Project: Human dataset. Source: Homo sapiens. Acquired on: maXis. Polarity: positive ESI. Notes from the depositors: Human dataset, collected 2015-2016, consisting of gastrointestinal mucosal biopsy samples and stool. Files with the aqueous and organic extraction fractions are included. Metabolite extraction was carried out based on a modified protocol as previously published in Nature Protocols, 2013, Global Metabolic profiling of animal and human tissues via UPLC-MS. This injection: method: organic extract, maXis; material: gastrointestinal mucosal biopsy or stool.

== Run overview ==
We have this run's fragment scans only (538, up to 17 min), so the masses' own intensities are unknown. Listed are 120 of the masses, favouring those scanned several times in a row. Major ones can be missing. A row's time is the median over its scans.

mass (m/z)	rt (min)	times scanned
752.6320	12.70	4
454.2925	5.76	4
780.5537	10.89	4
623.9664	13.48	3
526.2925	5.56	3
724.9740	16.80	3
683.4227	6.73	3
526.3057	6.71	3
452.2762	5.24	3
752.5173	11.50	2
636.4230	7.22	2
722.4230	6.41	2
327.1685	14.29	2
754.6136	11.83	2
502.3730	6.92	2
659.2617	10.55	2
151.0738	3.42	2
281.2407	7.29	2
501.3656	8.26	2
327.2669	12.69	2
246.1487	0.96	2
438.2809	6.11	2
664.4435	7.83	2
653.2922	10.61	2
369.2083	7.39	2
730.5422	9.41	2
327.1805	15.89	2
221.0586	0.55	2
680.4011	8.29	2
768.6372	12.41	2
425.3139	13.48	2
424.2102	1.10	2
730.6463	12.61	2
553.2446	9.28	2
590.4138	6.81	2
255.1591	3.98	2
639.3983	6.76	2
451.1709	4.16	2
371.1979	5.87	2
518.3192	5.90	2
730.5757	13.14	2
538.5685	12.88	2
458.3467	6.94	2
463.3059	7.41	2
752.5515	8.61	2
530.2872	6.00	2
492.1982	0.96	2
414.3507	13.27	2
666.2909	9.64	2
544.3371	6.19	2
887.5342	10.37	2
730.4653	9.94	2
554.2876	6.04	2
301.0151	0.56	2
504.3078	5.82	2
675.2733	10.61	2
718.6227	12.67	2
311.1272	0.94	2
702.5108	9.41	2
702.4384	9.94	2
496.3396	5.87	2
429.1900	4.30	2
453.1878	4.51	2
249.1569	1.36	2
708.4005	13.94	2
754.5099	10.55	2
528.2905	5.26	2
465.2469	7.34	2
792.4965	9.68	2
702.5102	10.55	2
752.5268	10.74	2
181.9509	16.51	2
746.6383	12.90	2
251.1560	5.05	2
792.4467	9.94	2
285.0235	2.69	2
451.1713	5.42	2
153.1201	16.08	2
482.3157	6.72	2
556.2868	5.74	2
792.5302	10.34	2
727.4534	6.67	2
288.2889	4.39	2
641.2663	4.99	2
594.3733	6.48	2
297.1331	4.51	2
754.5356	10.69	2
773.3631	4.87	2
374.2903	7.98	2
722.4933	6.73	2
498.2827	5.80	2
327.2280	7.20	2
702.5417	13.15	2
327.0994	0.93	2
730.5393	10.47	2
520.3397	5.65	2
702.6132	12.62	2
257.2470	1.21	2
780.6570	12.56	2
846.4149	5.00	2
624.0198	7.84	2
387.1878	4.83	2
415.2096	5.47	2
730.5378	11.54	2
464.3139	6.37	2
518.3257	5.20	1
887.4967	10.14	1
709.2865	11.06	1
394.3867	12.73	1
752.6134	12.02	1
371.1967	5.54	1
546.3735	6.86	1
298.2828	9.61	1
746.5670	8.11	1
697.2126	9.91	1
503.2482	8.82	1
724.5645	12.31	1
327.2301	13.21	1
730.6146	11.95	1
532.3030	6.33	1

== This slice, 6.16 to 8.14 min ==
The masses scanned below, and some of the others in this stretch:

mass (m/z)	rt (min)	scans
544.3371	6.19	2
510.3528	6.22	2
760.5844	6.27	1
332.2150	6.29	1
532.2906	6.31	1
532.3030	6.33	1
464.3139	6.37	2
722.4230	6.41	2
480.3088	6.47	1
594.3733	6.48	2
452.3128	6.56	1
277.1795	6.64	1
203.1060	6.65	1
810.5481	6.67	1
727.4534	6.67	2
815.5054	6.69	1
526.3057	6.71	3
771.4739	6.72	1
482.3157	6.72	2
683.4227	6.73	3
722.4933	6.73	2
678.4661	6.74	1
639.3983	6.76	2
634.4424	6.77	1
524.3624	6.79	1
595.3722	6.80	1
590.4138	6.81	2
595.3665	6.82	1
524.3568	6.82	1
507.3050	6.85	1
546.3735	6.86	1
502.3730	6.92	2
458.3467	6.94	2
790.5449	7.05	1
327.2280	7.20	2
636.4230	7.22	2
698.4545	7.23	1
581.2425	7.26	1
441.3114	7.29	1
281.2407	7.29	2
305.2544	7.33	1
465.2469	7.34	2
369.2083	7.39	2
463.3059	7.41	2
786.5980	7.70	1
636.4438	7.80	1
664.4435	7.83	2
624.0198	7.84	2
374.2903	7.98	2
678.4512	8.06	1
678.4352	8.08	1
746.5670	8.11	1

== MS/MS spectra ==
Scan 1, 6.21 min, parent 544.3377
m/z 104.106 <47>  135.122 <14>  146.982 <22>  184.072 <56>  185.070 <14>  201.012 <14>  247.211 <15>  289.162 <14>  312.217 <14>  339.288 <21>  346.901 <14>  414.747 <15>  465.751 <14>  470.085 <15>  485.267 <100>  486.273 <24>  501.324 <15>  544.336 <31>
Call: Best ion formula, uncertain: C26H52NNaO7P+.

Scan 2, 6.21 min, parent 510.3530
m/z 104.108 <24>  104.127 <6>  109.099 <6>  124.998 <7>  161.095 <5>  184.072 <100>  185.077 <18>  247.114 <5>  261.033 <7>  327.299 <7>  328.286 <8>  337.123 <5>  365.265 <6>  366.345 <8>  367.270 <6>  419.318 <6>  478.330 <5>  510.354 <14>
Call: A weak lead: LPC 17:0 or its isomer PC O-17:0, C25H52NO7P, [M+H]+. Confidence 0.58.
Assigned peaks:
124.998: C2H6O4P+
161.095: C11H13O+
184.072: C5H15NO4P+
328.286: C19H38NO3+
365.265: C22H37O4+
478.330: C24H49NO6P+ loss of CH4O
510.354: precursor

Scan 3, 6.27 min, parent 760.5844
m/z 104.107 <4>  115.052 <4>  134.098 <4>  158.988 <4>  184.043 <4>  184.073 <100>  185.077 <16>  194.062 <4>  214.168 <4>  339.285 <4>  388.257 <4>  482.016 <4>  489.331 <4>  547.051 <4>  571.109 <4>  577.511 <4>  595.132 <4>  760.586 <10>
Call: Fragments are those of a phosphatidylcholine. Mass fits PC 34:1, C42H82NO8P, as [M+H]+.
Assigned peaks:
184.073: C5H15NO4P+
760.586: precursor

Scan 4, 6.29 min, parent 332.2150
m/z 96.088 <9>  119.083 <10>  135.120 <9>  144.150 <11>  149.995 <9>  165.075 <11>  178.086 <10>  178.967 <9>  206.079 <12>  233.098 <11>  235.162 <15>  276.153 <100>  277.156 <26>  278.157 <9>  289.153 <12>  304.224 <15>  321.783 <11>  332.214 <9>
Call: Mass differences fit C4H8 to 276.153. By mass alone: 144.150 C7H18N3+.

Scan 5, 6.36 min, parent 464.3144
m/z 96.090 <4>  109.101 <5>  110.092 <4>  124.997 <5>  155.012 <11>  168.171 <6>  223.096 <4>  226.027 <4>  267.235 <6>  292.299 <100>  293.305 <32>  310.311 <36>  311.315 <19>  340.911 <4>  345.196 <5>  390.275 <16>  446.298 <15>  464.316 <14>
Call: C23H46NO6P, [M+H]+: LPE O-18:2 or an isomer (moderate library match).
Assigned peaks:
292.299: C20H38N+
310.311: C20H40NO+
390.275: C20H41NO4P+ loss of C3H6O2
446.298: C23H45NO5P+ loss of H2O
464.316: precursor

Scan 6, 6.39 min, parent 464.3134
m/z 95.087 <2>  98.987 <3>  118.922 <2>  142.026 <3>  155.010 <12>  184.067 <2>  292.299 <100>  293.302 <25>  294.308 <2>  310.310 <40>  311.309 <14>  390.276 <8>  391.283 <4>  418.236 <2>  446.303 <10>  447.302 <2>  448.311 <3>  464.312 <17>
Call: [M+H]+ of C23H46NO6P. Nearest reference: LPE O-18:2; the fit is partial. Double-bond position and branching are not determined.
Assigned peaks:
155.010: C3H8O5P+
292.299: C20H38N+
310.310: C20H40NO+
390.276: C20H41NO4P+ loss of C3H6O2
446.303: C23H45NO5P+ loss of H2O
464.312: precursor

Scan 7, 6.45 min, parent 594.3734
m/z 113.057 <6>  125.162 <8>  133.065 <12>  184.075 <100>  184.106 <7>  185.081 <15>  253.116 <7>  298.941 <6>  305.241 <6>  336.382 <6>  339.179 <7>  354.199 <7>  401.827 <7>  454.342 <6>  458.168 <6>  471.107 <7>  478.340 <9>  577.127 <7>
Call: A weak lead: PC 21:1;O, C29H56NO9P, [M+H]+. Confidence 0.58.
Assigned peaks:
133.065: C9H9O+
454.342: C26H49NO3P+

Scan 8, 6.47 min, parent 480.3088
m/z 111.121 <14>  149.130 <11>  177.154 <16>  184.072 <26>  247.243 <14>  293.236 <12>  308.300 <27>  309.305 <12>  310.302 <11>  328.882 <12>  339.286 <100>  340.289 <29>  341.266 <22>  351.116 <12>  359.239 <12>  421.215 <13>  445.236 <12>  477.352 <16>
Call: Best ion formula, uncertain: C23H47NO7P+.

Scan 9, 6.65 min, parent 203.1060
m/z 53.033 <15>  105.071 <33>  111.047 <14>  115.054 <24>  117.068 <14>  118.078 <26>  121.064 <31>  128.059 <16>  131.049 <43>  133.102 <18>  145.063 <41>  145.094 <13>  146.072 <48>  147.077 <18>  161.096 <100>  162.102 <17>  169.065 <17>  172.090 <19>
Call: Composition C13H15O2+; not identified further. Confidence 0.97.
Assigned peaks:
105.071: C8H9+ loss of C5H6O2
115.054: C9H7+ loss of C4H8O2
121.064: C8H9O+ loss of C5H6O
131.049: C9H7O+ loss of C4H8O
133.102: C10H13+ loss of C3H2O2
145.063: C10H9O+ loss of C3H6O
161.096: C11H13O+ loss of C2H2O
169.065: C12H9O+

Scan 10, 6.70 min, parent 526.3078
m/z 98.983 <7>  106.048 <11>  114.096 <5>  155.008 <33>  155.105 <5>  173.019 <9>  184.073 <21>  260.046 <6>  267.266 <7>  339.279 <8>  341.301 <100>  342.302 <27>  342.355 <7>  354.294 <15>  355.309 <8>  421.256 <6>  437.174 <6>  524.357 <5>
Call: Probably LPS 18:0, C24H48NO9P, as [M+H]+. A better scan would help confirm this. Confidence 0.76.
Assigned peaks:
98.983: H4O4P+
173.019: C3H10O6P+
184.073: C5H15NO4P+
267.266: C18H35O+
341.301: C21H41O3+
421.256: C24H37O6+

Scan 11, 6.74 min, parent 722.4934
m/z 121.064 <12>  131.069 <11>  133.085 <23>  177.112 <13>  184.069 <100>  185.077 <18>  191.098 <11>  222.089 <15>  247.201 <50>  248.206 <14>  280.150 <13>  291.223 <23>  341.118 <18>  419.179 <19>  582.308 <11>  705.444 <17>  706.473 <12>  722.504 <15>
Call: Best ion formula, uncertain: C37H73NO10P+.

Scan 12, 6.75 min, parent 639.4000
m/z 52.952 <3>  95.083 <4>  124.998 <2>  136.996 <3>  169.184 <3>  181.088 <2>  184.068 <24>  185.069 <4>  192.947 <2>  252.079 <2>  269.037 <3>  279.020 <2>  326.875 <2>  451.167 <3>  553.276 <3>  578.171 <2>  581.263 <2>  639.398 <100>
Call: Probably PC 22:2;O2, C30H56NO10P, as [M+NH4]+. A better scan would help confirm this. Confidence 0.73.
Assigned peaks:
124.998: C4HN2O3+
639.398: precursor

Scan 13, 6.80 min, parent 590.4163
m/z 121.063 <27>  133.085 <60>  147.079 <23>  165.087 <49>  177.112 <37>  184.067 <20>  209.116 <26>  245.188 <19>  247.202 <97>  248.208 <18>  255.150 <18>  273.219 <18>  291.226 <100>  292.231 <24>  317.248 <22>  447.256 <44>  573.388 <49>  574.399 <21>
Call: Mass differences fit NH3 to 573.388.

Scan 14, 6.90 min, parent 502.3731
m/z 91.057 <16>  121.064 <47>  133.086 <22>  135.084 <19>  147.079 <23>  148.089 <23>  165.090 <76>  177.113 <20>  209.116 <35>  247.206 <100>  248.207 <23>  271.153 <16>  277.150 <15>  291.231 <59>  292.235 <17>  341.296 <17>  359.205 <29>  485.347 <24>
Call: Best ion formula, uncertain: C27H52NO7+. Confidence 0.83.
Assigned peaks:
121.064: C8H9O+
147.079: C10H11O+
165.090: C10H13O2+
209.116: C12H17O3+
247.206: C17H27O+
271.153: C14H23O5+
359.205: C18H31O7+
485.347: C27H49O7+ loss of NH3

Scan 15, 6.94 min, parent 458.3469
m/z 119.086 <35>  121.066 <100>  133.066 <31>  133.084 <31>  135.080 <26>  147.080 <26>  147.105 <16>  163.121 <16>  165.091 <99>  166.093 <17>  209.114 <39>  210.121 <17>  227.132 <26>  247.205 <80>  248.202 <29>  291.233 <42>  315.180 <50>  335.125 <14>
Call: Best ion formula, uncertain: C25H48NO6+.

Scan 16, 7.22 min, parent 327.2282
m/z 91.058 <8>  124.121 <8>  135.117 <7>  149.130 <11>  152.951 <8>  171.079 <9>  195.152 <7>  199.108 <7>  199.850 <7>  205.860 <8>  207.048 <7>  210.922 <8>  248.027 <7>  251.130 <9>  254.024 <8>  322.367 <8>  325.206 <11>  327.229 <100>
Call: Best ion formula, uncertain: C20H32NaO2+.

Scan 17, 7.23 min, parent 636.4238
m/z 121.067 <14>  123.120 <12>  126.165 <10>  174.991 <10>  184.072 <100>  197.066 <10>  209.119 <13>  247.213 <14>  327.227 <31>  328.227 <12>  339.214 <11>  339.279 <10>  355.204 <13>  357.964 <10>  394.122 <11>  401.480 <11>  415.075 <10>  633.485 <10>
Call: Best ion formula, uncertain: C32H63NO9P+. Confidence 0.60. Likely class: Glycerophospholipids.
Assigned peaks:
184.072: C5H15NO4P+
327.227: C15H36O5P+
339.214: C19H31O5+

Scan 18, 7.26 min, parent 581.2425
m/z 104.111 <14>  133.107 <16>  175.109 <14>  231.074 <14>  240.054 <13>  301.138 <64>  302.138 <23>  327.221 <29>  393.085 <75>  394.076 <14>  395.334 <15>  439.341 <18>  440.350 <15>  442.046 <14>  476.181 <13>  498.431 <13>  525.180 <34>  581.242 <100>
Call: Mass differences fit C4H8 to 525.180.

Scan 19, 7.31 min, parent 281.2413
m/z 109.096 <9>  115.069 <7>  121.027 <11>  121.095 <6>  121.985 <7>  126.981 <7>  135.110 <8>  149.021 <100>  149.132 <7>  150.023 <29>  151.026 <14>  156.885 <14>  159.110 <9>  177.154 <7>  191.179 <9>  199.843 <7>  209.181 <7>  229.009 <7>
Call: Not annotated.

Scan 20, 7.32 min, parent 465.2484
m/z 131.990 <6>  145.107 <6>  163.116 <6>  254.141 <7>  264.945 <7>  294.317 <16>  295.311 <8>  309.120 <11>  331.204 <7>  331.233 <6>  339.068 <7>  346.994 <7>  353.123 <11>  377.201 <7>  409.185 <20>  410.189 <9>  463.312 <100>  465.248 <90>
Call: Mass differences fit C4H8 to 409.185. By mass alone: 145.107 C5H13N4O+.

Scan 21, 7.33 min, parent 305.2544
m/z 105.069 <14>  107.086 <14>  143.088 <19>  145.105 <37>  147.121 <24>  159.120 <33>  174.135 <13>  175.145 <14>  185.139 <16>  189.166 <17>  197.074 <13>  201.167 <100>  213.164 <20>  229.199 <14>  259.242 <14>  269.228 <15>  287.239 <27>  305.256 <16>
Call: By mass alone: 105.069 C8H9+.

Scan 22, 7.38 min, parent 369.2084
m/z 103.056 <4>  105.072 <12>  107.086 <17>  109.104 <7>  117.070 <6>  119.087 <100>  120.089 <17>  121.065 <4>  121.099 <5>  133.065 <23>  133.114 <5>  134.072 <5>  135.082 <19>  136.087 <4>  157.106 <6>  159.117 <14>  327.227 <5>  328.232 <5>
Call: Best ion formula, uncertain: C23H29O4+. A better scan would help confirm this.

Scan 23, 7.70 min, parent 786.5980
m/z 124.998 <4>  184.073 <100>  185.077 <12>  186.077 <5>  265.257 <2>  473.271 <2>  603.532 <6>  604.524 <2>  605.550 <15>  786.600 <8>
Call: PC 36:2, C44H84NO8P, [M+H]+; phosphatidylcholine by its class-specific fragments. Only the total of carbons and double bonds is known.
Assigned peaks:
184.073: C5H15NO4P+
603.532: C39H71O4+
605.550: C39H73O4+
786.600: precursor

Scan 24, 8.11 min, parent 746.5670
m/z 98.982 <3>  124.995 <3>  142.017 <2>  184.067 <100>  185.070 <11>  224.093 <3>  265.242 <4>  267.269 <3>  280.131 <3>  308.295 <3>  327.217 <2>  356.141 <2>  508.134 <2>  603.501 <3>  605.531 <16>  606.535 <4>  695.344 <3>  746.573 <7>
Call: Composition C41H81NO8P+; not identified further. Some main peaks are unassigned, so the spectrum may be mixed.

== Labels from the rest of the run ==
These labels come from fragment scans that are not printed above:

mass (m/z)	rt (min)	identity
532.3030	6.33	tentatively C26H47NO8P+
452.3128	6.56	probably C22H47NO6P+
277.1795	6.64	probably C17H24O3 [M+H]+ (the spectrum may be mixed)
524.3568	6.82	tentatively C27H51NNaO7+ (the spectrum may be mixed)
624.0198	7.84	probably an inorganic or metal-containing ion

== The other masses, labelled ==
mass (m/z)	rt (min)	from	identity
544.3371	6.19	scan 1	tentatively C26H52NNaO7P+
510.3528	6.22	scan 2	tentatively LPC 17:0 or its isomer PC O-17:0, C25H52NO7P [M+H]+
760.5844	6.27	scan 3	PC 34:1, C42H82NO8P [M+H]+
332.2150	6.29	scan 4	no label
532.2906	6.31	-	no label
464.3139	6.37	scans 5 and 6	tentatively LPE O-18:2 or an isomer, C23H46NO6P [M+H]+
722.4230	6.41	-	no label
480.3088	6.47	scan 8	tentatively C23H47NO7P+
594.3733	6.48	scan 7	tentatively PC 21:1;O, C29H56NO9P [M+H]+
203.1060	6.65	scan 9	C13H15O2+
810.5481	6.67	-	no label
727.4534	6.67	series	probably an ethoxylated polymer, in a series with steps of C2H4O
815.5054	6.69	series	probably an ethoxylated polymer, in a series with steps of C2H4O
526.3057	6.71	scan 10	likely LPS 18:0, C24H48NO9P [M+H]+
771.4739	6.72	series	probably an ethoxylated polymer, in a series with steps of C2H4O
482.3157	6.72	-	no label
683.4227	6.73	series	probably an ethoxylated polymer, in a series with steps of C2H4O
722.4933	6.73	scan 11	tentatively C37H73NO10P+, in a PEG-type series, so probably a contaminant
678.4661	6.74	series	probably an ethoxylated polymer, in a series with steps of C2H4O
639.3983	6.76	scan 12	likely PC 22:2;O2, C30H56NO10P [M+NH4]+
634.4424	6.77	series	probably an ethoxylated polymer, in a series with steps of C2H4O
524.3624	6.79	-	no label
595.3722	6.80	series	probably an ethoxylated polymer, in a series with steps of C2H4O
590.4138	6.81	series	probably an ethoxylated polymer, in a series with steps of C2H4O
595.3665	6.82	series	probably an ethoxylated polymer, in a series with steps of C2H4O
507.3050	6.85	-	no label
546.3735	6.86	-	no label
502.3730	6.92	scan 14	tentatively C27H52NO7+
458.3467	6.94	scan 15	tentatively C25H48NO6+
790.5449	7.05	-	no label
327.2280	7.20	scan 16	tentatively C20H32NaO2+
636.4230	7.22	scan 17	tentatively C32H63NO9P+
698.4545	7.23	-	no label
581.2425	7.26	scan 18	no label
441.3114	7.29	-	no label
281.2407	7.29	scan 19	no label
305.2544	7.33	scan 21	no label
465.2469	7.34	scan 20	no label
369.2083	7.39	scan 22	tentatively C23H29O4+
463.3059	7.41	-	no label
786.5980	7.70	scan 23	PC 36:2, C44H84NO8P [M+H]+
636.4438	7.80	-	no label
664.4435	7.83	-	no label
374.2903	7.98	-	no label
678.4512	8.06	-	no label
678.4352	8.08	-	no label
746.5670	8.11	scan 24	probably C41H81NO8P+ (the spectrum may be mixed)